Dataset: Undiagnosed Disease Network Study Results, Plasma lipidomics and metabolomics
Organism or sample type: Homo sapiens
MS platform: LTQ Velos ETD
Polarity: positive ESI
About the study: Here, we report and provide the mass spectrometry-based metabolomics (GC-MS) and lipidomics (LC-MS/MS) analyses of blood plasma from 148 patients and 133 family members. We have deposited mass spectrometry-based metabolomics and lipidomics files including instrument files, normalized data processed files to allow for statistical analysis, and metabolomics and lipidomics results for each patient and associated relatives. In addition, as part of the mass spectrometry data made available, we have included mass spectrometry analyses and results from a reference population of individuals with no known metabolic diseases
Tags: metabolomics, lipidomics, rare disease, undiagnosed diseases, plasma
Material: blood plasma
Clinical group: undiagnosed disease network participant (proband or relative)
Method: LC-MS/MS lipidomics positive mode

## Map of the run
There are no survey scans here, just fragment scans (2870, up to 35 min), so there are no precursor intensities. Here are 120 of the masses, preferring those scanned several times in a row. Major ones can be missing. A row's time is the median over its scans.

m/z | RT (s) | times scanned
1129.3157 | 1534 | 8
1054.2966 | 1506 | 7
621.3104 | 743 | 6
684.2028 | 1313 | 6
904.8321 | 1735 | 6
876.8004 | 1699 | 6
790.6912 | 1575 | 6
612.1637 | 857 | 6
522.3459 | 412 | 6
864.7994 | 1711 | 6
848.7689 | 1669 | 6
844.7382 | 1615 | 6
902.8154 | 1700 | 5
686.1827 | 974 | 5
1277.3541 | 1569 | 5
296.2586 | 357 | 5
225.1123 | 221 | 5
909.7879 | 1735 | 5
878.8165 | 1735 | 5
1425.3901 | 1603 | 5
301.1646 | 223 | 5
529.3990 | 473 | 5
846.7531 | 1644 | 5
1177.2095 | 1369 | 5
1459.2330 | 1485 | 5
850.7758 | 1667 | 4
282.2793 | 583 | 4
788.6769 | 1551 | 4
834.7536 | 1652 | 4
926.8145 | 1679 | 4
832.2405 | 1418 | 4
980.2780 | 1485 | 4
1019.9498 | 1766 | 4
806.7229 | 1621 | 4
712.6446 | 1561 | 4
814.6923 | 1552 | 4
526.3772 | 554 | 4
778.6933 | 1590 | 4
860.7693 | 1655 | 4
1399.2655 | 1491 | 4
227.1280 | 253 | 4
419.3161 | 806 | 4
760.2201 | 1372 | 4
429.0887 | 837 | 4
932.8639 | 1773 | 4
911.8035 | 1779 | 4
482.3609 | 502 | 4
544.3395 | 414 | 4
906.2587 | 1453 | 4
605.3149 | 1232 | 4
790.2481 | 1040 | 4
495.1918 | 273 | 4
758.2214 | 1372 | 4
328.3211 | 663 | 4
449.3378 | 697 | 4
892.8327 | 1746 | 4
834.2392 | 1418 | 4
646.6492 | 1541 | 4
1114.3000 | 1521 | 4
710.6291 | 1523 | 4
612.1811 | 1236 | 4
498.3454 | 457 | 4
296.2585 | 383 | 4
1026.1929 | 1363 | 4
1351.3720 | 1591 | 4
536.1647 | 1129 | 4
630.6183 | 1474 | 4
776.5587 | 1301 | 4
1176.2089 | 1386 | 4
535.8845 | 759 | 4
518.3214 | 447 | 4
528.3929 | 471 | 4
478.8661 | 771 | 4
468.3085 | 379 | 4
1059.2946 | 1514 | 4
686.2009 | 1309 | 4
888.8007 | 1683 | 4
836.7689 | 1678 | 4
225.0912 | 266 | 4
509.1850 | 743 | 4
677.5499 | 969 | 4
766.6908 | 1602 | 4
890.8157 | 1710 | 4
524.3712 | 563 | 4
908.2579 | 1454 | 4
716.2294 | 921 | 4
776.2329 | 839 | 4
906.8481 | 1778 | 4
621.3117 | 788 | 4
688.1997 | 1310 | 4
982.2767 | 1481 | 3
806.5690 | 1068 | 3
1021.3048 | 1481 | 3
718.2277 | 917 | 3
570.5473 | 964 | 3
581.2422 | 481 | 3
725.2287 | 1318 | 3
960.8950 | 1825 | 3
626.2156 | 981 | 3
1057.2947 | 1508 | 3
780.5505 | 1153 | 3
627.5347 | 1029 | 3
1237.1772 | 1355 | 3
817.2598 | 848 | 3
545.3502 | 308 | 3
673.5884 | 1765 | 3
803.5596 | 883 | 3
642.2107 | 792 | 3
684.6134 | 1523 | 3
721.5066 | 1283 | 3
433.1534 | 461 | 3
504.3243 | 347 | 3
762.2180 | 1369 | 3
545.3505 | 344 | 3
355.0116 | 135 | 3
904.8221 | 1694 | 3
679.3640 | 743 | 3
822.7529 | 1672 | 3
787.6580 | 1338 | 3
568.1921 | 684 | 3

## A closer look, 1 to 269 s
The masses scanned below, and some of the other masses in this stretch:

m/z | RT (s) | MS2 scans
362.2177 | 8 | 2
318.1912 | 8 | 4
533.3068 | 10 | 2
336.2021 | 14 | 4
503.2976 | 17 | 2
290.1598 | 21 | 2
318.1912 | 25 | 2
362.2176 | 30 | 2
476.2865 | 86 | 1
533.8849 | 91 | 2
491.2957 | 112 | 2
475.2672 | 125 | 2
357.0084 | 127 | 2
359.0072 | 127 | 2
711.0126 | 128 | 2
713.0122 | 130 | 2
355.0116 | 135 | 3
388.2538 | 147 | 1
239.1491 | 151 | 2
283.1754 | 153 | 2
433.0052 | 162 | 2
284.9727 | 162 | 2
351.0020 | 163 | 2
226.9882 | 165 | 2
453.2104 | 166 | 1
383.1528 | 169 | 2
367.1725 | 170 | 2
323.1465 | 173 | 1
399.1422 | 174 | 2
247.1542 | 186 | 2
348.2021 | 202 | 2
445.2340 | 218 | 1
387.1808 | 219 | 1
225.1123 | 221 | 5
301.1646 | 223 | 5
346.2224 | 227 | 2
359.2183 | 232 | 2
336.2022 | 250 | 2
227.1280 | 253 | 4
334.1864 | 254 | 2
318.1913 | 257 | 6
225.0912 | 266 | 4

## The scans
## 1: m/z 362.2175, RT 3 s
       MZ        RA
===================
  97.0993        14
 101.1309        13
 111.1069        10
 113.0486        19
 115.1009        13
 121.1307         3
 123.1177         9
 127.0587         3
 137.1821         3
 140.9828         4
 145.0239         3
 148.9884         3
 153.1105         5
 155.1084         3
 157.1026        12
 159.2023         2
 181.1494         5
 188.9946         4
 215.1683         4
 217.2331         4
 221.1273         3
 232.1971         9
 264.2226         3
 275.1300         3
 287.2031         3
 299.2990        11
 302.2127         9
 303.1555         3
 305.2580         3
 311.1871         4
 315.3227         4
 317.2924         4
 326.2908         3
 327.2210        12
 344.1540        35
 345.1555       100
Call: Best ion formula, uncertain: C17H32NO7+. A better scan would help confirm this. Much of the strong signal is not assigned to this ion.

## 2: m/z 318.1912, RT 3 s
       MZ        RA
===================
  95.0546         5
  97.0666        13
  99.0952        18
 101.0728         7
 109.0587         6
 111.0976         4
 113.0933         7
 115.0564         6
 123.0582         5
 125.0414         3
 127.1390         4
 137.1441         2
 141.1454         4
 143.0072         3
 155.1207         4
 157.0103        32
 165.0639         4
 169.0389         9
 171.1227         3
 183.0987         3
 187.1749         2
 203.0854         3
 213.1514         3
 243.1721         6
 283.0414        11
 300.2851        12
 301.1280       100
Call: Ion formula C15H28NO6+; adduct and structure open. A better scan would help confirm this. Much of the strong signal is not assigned to this ion.

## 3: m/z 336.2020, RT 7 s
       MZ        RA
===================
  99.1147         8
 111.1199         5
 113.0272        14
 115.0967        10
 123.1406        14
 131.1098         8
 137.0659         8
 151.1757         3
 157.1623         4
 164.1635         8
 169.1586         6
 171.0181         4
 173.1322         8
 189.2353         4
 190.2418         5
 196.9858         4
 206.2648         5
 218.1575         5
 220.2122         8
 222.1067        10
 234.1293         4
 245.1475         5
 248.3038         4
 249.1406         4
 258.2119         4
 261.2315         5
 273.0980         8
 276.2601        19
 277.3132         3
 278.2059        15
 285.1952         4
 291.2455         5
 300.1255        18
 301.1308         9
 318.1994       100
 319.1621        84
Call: Best ion formula, uncertain: C15H30NO7+. Another ion of the same compound would help confirm this.

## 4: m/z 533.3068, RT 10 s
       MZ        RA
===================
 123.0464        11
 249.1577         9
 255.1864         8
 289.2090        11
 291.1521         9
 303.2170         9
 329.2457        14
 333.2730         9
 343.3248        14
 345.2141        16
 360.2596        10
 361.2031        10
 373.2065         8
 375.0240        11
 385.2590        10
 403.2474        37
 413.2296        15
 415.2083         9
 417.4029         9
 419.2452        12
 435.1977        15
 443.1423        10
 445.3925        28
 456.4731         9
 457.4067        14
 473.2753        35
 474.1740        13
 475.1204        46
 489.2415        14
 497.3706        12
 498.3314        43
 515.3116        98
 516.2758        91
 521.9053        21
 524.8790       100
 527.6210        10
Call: Best ion formula, uncertain: C28H46NaO8+. A better scan would help confirm this.

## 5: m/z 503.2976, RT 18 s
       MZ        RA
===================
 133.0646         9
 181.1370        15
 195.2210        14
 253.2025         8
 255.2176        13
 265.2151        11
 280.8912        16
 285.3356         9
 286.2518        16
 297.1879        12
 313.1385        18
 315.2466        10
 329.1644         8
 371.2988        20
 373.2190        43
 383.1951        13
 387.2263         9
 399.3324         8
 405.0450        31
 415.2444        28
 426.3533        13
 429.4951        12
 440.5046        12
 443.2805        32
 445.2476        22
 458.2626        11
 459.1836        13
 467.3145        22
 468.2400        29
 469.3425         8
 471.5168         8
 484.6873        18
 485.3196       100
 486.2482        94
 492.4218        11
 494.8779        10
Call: Best ion formula, uncertain: C27H44NaO7+.

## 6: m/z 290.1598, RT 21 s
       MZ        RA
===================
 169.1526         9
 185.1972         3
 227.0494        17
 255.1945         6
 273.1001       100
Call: Ion formula C13H24NO6+; adduct and structure open. A better scan would help confirm this. Much of the strong signal is not assigned to this ion.

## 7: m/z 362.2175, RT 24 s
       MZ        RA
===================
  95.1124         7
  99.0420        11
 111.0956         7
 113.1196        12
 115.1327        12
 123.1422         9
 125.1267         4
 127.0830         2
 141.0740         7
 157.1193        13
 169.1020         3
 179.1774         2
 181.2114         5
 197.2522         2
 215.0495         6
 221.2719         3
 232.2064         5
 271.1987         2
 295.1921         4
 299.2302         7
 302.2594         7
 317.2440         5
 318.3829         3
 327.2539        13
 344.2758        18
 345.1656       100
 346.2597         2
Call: Ion formula C17H32NO7+; adduct and structure open. A better scan would help confirm this. Much of the strong signal is not assigned to this ion.

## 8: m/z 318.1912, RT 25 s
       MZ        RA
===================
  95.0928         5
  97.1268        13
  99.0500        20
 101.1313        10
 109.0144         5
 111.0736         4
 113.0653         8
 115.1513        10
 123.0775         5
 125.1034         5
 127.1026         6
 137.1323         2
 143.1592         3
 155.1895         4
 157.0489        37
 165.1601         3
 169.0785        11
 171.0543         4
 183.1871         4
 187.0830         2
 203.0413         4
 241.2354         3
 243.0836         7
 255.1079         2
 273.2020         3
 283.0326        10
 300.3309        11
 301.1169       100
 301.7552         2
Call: Ion formula C15H28NO6+; adduct and structure open. A better scan would help confirm this. Much of the strong signal is not assigned to this ion.

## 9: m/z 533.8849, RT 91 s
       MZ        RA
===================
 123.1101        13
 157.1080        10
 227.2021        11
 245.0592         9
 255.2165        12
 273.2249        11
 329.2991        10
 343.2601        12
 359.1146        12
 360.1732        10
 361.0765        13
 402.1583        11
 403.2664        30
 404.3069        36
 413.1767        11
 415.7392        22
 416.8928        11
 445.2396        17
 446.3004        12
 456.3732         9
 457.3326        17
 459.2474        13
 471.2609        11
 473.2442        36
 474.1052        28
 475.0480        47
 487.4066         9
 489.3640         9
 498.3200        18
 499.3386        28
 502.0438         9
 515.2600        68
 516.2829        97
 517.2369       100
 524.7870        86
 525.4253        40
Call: Reads as inorganic or metal-containing ion. A better scan would help confirm this.

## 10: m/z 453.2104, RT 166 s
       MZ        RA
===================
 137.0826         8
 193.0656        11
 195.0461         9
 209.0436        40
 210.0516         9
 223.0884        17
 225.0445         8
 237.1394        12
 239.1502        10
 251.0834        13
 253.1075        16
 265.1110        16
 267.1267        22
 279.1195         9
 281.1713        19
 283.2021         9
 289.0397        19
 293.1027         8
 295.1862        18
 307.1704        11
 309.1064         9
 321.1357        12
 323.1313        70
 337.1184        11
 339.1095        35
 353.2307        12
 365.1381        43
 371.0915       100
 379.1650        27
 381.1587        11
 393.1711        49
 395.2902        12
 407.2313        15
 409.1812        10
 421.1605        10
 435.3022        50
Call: Best ion formula, uncertain: C21H34NaO9+. A better scan would help confirm this.

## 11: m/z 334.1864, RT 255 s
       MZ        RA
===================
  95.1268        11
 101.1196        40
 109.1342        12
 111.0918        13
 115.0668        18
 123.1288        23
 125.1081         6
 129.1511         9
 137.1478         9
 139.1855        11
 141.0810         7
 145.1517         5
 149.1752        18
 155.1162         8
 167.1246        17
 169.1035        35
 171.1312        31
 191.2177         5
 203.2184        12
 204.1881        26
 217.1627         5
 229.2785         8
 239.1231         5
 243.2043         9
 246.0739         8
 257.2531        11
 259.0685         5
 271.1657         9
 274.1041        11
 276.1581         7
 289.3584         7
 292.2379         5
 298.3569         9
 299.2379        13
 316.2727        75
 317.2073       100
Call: Ion formula C15H28NO7+; adduct and structure open. A better scan would help confirm this.

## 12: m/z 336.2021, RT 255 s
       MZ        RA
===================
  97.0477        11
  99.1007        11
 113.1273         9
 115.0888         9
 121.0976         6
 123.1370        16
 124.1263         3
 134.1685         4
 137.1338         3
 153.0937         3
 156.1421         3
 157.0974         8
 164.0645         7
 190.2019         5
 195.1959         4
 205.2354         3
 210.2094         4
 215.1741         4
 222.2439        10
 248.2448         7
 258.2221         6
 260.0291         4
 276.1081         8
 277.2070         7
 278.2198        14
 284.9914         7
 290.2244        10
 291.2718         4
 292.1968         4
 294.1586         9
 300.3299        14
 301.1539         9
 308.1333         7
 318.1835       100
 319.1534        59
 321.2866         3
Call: Best ion formula, uncertain: C15H30NO7+. Another ion of the same compound would help confirm this.

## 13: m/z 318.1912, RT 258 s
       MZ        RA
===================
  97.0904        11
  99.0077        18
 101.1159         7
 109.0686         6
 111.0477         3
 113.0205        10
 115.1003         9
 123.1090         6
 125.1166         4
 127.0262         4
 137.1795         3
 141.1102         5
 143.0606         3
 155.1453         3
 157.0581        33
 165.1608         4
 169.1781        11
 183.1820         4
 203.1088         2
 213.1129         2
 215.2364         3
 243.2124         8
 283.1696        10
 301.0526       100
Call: Ion formula C15H28NO6+; adduct and structure open. A better scan would help confirm this. Much of the strong signal is not assigned to this ion.

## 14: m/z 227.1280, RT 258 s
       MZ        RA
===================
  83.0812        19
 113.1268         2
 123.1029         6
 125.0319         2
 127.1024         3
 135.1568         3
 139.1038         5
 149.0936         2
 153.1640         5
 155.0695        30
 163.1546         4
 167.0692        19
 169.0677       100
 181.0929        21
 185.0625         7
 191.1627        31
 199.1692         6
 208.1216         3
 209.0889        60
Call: Ion formula C12H19O4+; adduct and structure open. A better scan would help confirm this. Much of the strong signal is not assigned to this ion.

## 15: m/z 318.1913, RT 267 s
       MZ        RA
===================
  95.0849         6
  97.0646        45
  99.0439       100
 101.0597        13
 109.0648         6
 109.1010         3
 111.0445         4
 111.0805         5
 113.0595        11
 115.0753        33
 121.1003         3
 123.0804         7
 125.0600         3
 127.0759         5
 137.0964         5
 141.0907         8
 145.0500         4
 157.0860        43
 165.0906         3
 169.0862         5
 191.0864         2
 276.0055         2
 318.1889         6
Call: Ion C15H28NO6+, likely [M+NH4]+ of C15H24O6; structure open.
Ranked candidates for C15H24O6 [M+NH4]+: 11% CC=COC1C(C2COC(C)(C)O2)OC2OC(C)(C)OC21; 89% other
Peak assignments: m/z 318.1889 precursor; m/z 169.0862 C9H13O3+; m/z 157.0860 C8H13O3+; m/z 141.0907 C8H13O2+; m/z 137.0964 C9H13O+; m/z 127.0759 C7H11O2+; m/z 123.0804 C8H11O+; m/z 115.0753 C6H11O2+; m/z 113.0595 C6H9O2+; m/z 111.0805 C7H11O+; m/z 109.0648 C7H9O+; m/z 101.0597 C5H9O2+; m/z 99.0439 C5H7O2+; m/z 97.0646 C6H9O+; m/z 95.0849 C7H11+

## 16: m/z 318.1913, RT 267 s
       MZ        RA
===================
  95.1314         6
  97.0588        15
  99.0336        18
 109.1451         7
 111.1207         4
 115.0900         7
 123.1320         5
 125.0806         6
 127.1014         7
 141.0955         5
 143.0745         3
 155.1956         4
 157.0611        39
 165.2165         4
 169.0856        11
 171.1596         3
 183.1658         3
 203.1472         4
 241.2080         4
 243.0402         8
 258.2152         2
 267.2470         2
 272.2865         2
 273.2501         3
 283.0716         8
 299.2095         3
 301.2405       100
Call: Ion formula C15H28NO6+; adduct and structure open. A better scan would help confirm this. Much of the strong signal is not assigned to this ion.

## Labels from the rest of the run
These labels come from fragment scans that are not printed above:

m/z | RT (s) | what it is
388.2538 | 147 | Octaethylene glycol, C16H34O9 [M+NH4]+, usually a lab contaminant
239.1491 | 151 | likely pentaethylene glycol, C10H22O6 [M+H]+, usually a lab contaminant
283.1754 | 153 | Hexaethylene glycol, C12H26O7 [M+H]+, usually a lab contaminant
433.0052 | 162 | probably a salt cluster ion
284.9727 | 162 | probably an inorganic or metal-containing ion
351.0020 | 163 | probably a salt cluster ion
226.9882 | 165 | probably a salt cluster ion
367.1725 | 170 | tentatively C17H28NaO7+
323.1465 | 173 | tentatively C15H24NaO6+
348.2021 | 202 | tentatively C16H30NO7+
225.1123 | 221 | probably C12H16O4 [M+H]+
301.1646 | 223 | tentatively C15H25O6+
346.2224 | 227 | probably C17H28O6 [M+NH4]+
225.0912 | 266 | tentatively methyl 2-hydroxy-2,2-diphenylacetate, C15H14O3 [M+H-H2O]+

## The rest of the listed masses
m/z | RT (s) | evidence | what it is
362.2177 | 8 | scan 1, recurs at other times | tentatively C17H32NO7+ (the spectrum may be mixed) (perhaps background, or a peak's tail)
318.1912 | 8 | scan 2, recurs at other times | probably C15H28NO6+ (the spectrum may be mixed) (perhaps background, or a peak's tail)
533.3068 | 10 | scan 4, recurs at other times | tentatively C28H46NaO8+ (perhaps background, or a peak's tail)
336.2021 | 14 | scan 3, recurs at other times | tentatively C15H30NO7+ (perhaps background, or a peak's tail)
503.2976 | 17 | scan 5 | tentatively C27H44NaO7+
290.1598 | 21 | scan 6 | probably C13H24NO6+ (the spectrum may be mixed)
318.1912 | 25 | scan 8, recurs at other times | probably C15H28NO6+ (the spectrum may be mixed) (perhaps background, or a peak's tail)
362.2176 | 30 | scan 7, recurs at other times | probably C17H32NO7+ (the spectrum may be mixed) (perhaps background, or a peak's tail)
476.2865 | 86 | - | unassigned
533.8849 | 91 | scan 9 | probably an inorganic or metal-containing ion
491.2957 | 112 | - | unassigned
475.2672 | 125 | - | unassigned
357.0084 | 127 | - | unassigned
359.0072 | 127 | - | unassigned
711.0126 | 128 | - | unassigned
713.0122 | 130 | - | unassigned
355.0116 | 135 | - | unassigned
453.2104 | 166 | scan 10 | tentatively C21H34NaO9+
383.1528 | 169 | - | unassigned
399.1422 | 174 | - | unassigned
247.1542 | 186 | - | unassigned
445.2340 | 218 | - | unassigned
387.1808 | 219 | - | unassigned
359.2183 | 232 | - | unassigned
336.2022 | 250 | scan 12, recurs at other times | tentatively C15H30NO7+ (perhaps background, or a peak's tail)
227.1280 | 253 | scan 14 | probably C12H19O4+ (the spectrum may be mixed)
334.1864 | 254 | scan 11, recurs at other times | probably C15H28NO7+ (perhaps background, or a peak's tail)
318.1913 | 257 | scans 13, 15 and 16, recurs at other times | probably C15H24O6 [M+NH4]+ (perhaps background, or a peak's tail)